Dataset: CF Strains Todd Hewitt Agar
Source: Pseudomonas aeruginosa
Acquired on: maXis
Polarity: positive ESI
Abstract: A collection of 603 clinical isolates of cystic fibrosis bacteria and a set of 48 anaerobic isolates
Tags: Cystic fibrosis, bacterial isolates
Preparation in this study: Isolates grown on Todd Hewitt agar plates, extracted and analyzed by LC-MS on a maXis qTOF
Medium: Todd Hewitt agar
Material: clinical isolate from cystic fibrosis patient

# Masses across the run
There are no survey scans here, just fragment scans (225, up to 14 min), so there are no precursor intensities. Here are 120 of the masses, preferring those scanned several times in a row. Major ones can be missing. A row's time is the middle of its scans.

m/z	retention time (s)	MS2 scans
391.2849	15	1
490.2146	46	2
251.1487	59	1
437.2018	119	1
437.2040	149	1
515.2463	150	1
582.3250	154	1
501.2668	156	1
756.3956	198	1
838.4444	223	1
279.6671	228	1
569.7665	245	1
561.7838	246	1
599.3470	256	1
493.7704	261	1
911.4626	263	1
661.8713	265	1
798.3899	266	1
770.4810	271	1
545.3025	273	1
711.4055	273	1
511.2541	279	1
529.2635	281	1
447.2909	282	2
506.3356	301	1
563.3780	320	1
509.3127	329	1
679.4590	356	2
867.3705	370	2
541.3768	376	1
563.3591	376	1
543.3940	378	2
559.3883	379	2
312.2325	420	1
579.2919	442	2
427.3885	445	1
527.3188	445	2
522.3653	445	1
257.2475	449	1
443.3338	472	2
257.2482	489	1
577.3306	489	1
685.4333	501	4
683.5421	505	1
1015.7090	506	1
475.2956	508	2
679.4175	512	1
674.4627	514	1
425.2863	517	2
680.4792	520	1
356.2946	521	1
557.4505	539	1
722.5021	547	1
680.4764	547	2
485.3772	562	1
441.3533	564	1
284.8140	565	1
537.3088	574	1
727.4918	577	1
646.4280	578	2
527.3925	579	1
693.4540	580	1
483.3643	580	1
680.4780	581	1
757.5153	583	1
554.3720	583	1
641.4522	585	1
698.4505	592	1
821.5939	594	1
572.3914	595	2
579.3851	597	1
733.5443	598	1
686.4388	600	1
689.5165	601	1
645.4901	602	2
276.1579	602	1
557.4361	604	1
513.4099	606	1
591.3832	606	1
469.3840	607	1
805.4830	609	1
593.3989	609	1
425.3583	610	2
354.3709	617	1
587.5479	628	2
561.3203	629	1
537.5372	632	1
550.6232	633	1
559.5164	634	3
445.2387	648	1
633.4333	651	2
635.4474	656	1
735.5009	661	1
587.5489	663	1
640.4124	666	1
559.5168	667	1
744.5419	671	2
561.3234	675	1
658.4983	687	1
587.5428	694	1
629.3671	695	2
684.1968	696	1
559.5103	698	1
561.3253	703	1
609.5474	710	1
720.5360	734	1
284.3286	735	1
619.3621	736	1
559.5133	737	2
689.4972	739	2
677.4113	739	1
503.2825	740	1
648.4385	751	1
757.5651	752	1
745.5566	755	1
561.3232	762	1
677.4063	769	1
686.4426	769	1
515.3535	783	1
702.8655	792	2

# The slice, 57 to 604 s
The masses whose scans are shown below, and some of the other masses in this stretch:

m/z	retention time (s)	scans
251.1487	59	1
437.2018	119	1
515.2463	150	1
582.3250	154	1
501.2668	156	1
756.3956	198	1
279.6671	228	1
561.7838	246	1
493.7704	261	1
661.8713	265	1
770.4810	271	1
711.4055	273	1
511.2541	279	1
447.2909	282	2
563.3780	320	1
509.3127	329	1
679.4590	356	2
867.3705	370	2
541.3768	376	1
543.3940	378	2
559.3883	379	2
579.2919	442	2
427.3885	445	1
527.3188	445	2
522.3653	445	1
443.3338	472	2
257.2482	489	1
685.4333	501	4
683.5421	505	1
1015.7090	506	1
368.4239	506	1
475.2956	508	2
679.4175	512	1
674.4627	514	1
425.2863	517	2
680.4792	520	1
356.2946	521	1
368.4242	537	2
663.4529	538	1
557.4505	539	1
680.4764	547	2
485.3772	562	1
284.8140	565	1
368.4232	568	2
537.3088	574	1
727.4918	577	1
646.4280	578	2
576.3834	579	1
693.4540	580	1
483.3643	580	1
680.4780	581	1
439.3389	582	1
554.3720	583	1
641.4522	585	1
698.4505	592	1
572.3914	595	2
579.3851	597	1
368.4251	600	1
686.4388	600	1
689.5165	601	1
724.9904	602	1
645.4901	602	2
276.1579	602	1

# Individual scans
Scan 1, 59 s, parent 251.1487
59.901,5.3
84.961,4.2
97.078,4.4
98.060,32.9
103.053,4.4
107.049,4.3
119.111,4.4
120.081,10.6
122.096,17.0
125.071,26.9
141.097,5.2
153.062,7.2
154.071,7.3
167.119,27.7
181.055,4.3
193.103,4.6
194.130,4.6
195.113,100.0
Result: Best ion formula, uncertain: C12H19N4O2+. (p = 0.51).
Peak assignments: 98.060 C5H8NO+; 103.053 C8H7+; 107.049 C7H7O+; 120.081 C8H10N+; 122.096 C8H12N+; 125.071 C6H9N2O+; 167.119 C9H15N2O+; 195.113 C10H15N2O2+

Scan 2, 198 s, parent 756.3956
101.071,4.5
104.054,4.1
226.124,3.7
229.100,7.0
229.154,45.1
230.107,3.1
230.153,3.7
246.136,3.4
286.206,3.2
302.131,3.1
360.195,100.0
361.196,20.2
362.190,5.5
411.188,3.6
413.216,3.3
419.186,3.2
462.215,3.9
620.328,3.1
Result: No formula scored well. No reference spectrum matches.

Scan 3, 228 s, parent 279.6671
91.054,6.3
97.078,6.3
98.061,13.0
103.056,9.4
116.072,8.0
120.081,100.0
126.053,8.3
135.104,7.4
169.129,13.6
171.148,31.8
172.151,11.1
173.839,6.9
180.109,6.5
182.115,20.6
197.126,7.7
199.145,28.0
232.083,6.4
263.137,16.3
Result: No formula scored well. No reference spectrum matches.

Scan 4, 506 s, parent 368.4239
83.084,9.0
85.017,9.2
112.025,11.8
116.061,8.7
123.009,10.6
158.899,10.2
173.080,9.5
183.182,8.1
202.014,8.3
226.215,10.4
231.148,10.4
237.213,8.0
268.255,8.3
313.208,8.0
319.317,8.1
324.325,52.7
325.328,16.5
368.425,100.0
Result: Best ion formula, uncertain: C25H54N+. A better scan would help confirm this. Much of the strong signal is not assigned to this ion.

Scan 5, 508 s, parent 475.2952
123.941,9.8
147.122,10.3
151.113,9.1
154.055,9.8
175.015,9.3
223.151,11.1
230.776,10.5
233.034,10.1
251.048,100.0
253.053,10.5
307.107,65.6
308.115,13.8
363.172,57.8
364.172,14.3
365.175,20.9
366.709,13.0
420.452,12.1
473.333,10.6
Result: Best ion formula, uncertain: C28H44O4P+.

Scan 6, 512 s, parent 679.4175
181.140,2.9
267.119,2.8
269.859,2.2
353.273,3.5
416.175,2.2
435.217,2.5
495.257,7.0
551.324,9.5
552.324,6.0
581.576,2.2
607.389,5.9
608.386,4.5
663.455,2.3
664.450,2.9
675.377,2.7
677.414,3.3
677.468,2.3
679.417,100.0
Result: Best ion formula, uncertain: C39H60NaO8+. This ion alone may not settle the call.

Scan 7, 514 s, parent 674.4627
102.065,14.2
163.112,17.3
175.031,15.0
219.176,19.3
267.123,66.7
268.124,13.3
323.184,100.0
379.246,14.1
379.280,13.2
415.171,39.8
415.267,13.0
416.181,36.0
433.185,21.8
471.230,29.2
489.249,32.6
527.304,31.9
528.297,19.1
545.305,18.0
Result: Best ion formula, uncertain: C39H64NO8+. This ion alone may not settle the call. (p = 0.68).
Peak assignments: 163.112 C11H15O+; 267.123 C14H19O5+; 323.184 C18H27O5+; 379.246 C22H35O5+; 379.280 C23H39O4+; 415.267 C22H39O7+; 433.185 C23H29O8+; 489.249 C27H37O8+; 545.305 C31H45O8+

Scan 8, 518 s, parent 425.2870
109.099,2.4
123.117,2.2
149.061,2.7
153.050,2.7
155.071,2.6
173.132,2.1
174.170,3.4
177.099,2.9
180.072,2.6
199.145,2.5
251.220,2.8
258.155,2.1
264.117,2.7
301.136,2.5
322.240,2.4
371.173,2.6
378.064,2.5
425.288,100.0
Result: Best ion formula, uncertain: C22H42NaO6+.

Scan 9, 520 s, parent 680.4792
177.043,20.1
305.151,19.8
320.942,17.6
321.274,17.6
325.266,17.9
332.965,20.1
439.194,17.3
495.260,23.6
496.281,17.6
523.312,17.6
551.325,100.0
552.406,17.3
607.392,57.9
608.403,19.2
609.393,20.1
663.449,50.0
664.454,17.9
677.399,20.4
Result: Best ion formula, uncertain: C42H67NO4P+.

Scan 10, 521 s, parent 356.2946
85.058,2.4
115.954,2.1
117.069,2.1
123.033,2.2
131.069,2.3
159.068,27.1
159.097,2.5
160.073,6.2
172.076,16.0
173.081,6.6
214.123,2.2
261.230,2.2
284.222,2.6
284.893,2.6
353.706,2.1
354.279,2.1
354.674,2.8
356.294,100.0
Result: C24H38NO+; most likely C24H37NO as [M+H]+. No structure assigned. (p = 0.80).
Peak assignments: 117.069 C9H9+; 172.076 C11H10NO+; 214.123 C14H16NO+; 356.294 C24H38NO+ (precursor)

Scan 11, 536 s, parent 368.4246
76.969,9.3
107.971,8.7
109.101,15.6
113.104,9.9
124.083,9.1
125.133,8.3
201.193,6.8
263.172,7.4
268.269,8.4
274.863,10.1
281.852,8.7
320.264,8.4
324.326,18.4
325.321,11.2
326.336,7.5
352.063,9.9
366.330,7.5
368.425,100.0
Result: Best ion formula, uncertain: C25H54N+. A better scan would help confirm this.

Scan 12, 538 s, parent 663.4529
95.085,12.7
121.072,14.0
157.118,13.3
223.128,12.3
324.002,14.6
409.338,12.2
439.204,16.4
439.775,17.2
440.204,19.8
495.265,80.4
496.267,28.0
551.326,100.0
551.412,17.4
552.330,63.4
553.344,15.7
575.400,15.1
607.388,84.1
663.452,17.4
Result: C42H64O4P+; most likely C42H63O4P as [M+H]+. No structure assigned. (p = 0.82). Likely class: Organic phosphoric acids and derivatives.
Peak assignments: 95.085 C7H11+; 439.204 C26H32O4P+; 495.265 C30H40O4P+; 551.326 C34H48O4P+; 553.344 C34H50O4P+; 607.388 C38H56O4P+; 663.452 C42H64O4P+ (precursor)
Structure candidates for C42H63O4P [M+H]+, most likely first: Tris(2,4-di-tert-butylphenyl)phosphate, CC(C)(C)c1ccc(OP(=O)(Oc2ccc(C(C)(C)C)cc2C(C)(C)C)Oc2ccc(C(C)(C)C)cc2C(C)(C)C)c(C(C)(C)C)c1: 43%; tris(2,6-ditert-butylphenyl) phosphate, CC(C)(C)c1cccc(C(C)(C)C)c1OP(=O)(Oc1c(C(C)(C)C)cccc1C(C)(C)C)Oc1c(C(C)(C)C)cccc1C(C)(C)C: 4%; tris(2,5-ditert-butylphenyl) phosphate, CC(C)(C)c1ccc(C(C)(C)C)c(OP(=O)(Oc2cc(C(C)(C)C)ccc2C(C)(C)C)Oc2cc(C(C)(C)C)ccc2C(C)(C)C)c1: 3%; CC(C)(C)c1cc(OP(=O)(Oc2ccc(C(C)(C)C)cc2C(C)(C)C)Oc2ccc(C(C)(C)C)cc2C(C)(C)C)cc(C(C)(C)C)c1: 3%; none of these: 47%

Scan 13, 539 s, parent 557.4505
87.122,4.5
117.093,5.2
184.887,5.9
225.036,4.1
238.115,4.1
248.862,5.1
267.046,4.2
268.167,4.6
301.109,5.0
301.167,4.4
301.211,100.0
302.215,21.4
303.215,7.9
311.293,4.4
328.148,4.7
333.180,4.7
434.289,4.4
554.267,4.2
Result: Best ion formula, uncertain: C31H61N2O6+. A better scan would help confirm this. (p = 0.78).
Peak assignments: 268.167 C18H22NO+; 301.211 C15H29N2O4+; 311.293 C20H39O2+

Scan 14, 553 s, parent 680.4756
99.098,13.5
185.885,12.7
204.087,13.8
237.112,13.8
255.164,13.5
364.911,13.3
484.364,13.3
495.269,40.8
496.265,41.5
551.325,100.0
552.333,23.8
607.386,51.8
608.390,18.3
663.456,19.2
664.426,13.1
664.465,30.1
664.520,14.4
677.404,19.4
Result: Best ion formula, uncertain: C42H67NO4P+. A better scan would help confirm this.

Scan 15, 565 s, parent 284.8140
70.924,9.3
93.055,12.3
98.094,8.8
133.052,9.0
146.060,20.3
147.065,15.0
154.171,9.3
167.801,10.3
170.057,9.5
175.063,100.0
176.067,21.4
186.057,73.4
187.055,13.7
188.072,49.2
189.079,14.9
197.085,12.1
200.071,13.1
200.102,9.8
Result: No formula scored well. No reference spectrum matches.

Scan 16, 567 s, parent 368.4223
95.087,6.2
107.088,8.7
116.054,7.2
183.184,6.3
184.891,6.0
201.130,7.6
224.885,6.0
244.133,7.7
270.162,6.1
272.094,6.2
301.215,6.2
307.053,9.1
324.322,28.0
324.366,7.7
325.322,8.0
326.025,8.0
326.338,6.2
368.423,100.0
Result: Best ion formula, uncertain: C25H54N+. A better scan would help confirm this.

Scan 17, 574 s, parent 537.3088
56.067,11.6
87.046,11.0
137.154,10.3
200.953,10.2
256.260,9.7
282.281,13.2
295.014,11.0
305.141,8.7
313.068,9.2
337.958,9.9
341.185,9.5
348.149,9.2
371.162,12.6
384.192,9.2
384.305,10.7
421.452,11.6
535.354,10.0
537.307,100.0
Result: Best ion formula, uncertain: C31H47NaO4P+. This ion alone may not settle the call.

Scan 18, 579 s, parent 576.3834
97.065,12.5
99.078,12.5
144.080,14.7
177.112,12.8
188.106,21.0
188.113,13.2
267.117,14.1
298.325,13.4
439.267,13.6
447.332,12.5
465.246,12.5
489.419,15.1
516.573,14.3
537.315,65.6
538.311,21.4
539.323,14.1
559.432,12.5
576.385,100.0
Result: By mass alone: 144.080 C10H10N+. No formula scored well. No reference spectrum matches.

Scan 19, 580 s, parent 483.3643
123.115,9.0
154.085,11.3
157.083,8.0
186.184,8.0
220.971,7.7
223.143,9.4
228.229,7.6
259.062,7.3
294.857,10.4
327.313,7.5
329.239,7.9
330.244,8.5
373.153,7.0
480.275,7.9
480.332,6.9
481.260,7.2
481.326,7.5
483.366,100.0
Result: Best ion formula, uncertain: C26H52NaO6+. This ion alone may not settle the call.

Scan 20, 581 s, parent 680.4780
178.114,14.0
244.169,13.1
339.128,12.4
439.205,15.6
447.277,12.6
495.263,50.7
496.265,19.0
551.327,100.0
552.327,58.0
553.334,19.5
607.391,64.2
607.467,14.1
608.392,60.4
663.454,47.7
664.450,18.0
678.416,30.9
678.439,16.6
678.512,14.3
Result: [M+NH4]+ of C42H63O4P; a weak lead is Tris(2,4-di-tert-butylphenyl)phosphate, CC(C)(C)c1ccc(OP(=O)(Oc2ccc(C(C)(C)C)cc2C(C)(C)C)Oc2ccc(C(C)(C)C)cc2C(C)(C)C)c(C(C)(C)C)c1 or something close to it. (p = 0.58).
Peak assignments: 244.169 C16H22NO+; 439.205 C26H32O4P+; 495.263 C30H40O4P+; 551.327 C34H48O4P+; 607.391 C38H56O4P+; 663.454 C42H64O4P+; 664.450 C41H63NO4P+
Structure candidates for C42H63O4P [M+NH4]+, most likely first: Tris(2,4-di-tert-butylphenyl)phosphate, CC(C)(C)c1ccc(OP(=O)(Oc2ccc(C(C)(C)C)cc2C(C)(C)C)Oc2ccc(C(C)(C)C)cc2C(C)(C)C)c(C(C)(C)C)c1: 43%; none of these: 57%

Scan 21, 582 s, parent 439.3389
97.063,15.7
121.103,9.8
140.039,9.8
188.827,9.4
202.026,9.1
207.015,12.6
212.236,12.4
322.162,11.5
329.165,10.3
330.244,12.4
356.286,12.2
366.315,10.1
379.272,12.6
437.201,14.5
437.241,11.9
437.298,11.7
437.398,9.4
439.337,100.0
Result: Best ion formula, uncertain: C24H48NaO5+. This ion alone may not settle the call.

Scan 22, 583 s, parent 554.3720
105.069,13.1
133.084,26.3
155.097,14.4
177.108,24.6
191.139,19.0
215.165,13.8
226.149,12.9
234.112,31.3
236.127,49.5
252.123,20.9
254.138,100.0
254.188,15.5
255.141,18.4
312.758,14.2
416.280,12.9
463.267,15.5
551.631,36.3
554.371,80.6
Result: Best ion formula, uncertain: C30H52NO8+. This spectrum alone may not be enough to confirm it. (p = 0.57).
Peak assignments: 105.069 C8H9+; 215.165 C12H23O3+; 234.112 C13H16NO3+; 236.127 C13H18NO3+; 252.123 C13H18NO4+; 254.138 C13H20NO4+; 254.188 C18H24N+; 554.371 C30H52NO8+ (precursor)
Structure candidates for C30H51NO8 [M+H]+, most likely first: CCC1OC(=O)CC(O)C(C)C(OC2OC(C)CC(N(C)C)C2O)C(C)CC(C)C(=O)C=CC2(C)OC2C1C: 13%; Izenamicin B2, CCC1OC(=O)CC(O)C(C)C(OC2OC(C)CC(N(C)C)C2O)C(C)CC(C)C(=O)C=CC(C)=CC1CO: 10%; CCC1OC(=O)C(C)=CC(C)C(OC2OC(C)CC(N(C)C)C2O)C(C)(OC)CC(C)C(=O)C(C)=CC1(C)O: 7%; CCC1OC(=O)C(C)C(O)C(C)C(OC2OC(C)CC(N(C)C)C2O)C(C)(OC)CC(C)=C2OC1(C)C=C2C: 5%; none of these: 65%

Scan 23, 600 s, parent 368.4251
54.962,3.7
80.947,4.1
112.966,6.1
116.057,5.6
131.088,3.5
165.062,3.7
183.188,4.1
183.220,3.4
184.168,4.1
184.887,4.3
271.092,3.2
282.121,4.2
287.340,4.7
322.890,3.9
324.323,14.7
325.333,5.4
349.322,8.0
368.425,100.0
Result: Best ion formula, uncertain: C25H54N+.

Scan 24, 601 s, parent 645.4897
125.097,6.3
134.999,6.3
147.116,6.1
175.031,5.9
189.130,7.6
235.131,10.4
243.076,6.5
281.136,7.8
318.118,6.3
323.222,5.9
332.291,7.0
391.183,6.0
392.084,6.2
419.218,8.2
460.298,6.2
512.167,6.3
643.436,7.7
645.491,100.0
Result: Best ion formula, uncertain: C34H70NaO9+. This ion alone may not settle the call.

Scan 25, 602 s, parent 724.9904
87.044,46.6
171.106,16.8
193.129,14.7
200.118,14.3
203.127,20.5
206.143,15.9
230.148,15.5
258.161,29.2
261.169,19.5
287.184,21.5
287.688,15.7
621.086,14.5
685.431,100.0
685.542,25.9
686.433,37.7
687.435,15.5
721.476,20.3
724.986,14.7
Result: By mass alone: 87.044 C4H7O2+. No formula scored well. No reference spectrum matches.

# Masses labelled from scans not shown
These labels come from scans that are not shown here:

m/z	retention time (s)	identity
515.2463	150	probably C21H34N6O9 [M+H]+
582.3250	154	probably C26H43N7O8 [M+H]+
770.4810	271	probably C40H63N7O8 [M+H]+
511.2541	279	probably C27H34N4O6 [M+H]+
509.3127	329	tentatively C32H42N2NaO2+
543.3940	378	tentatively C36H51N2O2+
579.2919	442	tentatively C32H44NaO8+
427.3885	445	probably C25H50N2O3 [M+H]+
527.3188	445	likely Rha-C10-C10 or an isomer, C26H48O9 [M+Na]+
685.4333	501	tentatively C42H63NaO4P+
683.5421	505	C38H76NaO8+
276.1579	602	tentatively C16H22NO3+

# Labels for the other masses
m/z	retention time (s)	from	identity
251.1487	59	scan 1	tentatively C12H19N4O2+
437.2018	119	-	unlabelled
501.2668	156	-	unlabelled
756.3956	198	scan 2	unlabelled
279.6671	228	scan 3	unlabelled
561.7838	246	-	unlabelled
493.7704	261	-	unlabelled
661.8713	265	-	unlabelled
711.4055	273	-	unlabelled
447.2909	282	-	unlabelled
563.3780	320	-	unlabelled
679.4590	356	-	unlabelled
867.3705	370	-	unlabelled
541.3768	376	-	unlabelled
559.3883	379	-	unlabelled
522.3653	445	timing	probably [M+NH4]+ of the molecule that gives 527.3188 (likely Rha-C10-C10 or an isomer)
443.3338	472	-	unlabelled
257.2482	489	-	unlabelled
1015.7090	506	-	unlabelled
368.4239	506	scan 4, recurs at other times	tentatively C25H54N+ (the spectrum may be mixed) (perhaps background, or a peak's tail)
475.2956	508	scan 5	tentatively C28H44O4P+
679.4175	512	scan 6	tentatively C39H60NaO8+
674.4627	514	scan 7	tentatively C39H64NO8+
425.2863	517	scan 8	tentatively C22H42NaO6+
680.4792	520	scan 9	tentatively C42H67NO4P+
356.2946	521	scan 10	probably C24H37NO [M+H]+
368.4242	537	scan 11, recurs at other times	tentatively C25H54N+ (perhaps background, or a peak's tail)
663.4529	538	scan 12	probably C42H63O4P [M+H]+
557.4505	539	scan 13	tentatively C31H61N2O6+
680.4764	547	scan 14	tentatively C42H67NO4P+
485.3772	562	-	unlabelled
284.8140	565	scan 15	unlabelled
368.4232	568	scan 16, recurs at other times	tentatively C25H54N+ (perhaps background, or a peak's tail)
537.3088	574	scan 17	tentatively C31H47NaO4P+
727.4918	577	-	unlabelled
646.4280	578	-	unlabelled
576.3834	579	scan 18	unlabelled
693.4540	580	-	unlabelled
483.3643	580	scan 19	tentatively C26H52NaO6+
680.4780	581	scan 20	tentatively Tris(2,4-di-tert-butylphenyl)phosphate or an isomer, C42H63O4P [M+NH4]+, usually a lab contaminant
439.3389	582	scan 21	tentatively C24H48NaO5+
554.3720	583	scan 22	tentatively C30H52NO8+
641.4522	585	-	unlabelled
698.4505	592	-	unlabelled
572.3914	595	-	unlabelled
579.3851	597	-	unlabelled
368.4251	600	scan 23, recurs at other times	tentatively C25H54N+ (perhaps background, or a peak's tail)
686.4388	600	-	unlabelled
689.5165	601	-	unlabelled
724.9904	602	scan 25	unlabelled
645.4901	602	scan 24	tentatively C34H70NaO9+

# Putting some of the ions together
- At 445 s, 2 masses probably come from one molecule, likely Rha-C10-C10 or an isomer (C26H48O9): 527.3188 [M+Na]+ and 522.3653 [M+NH4]+.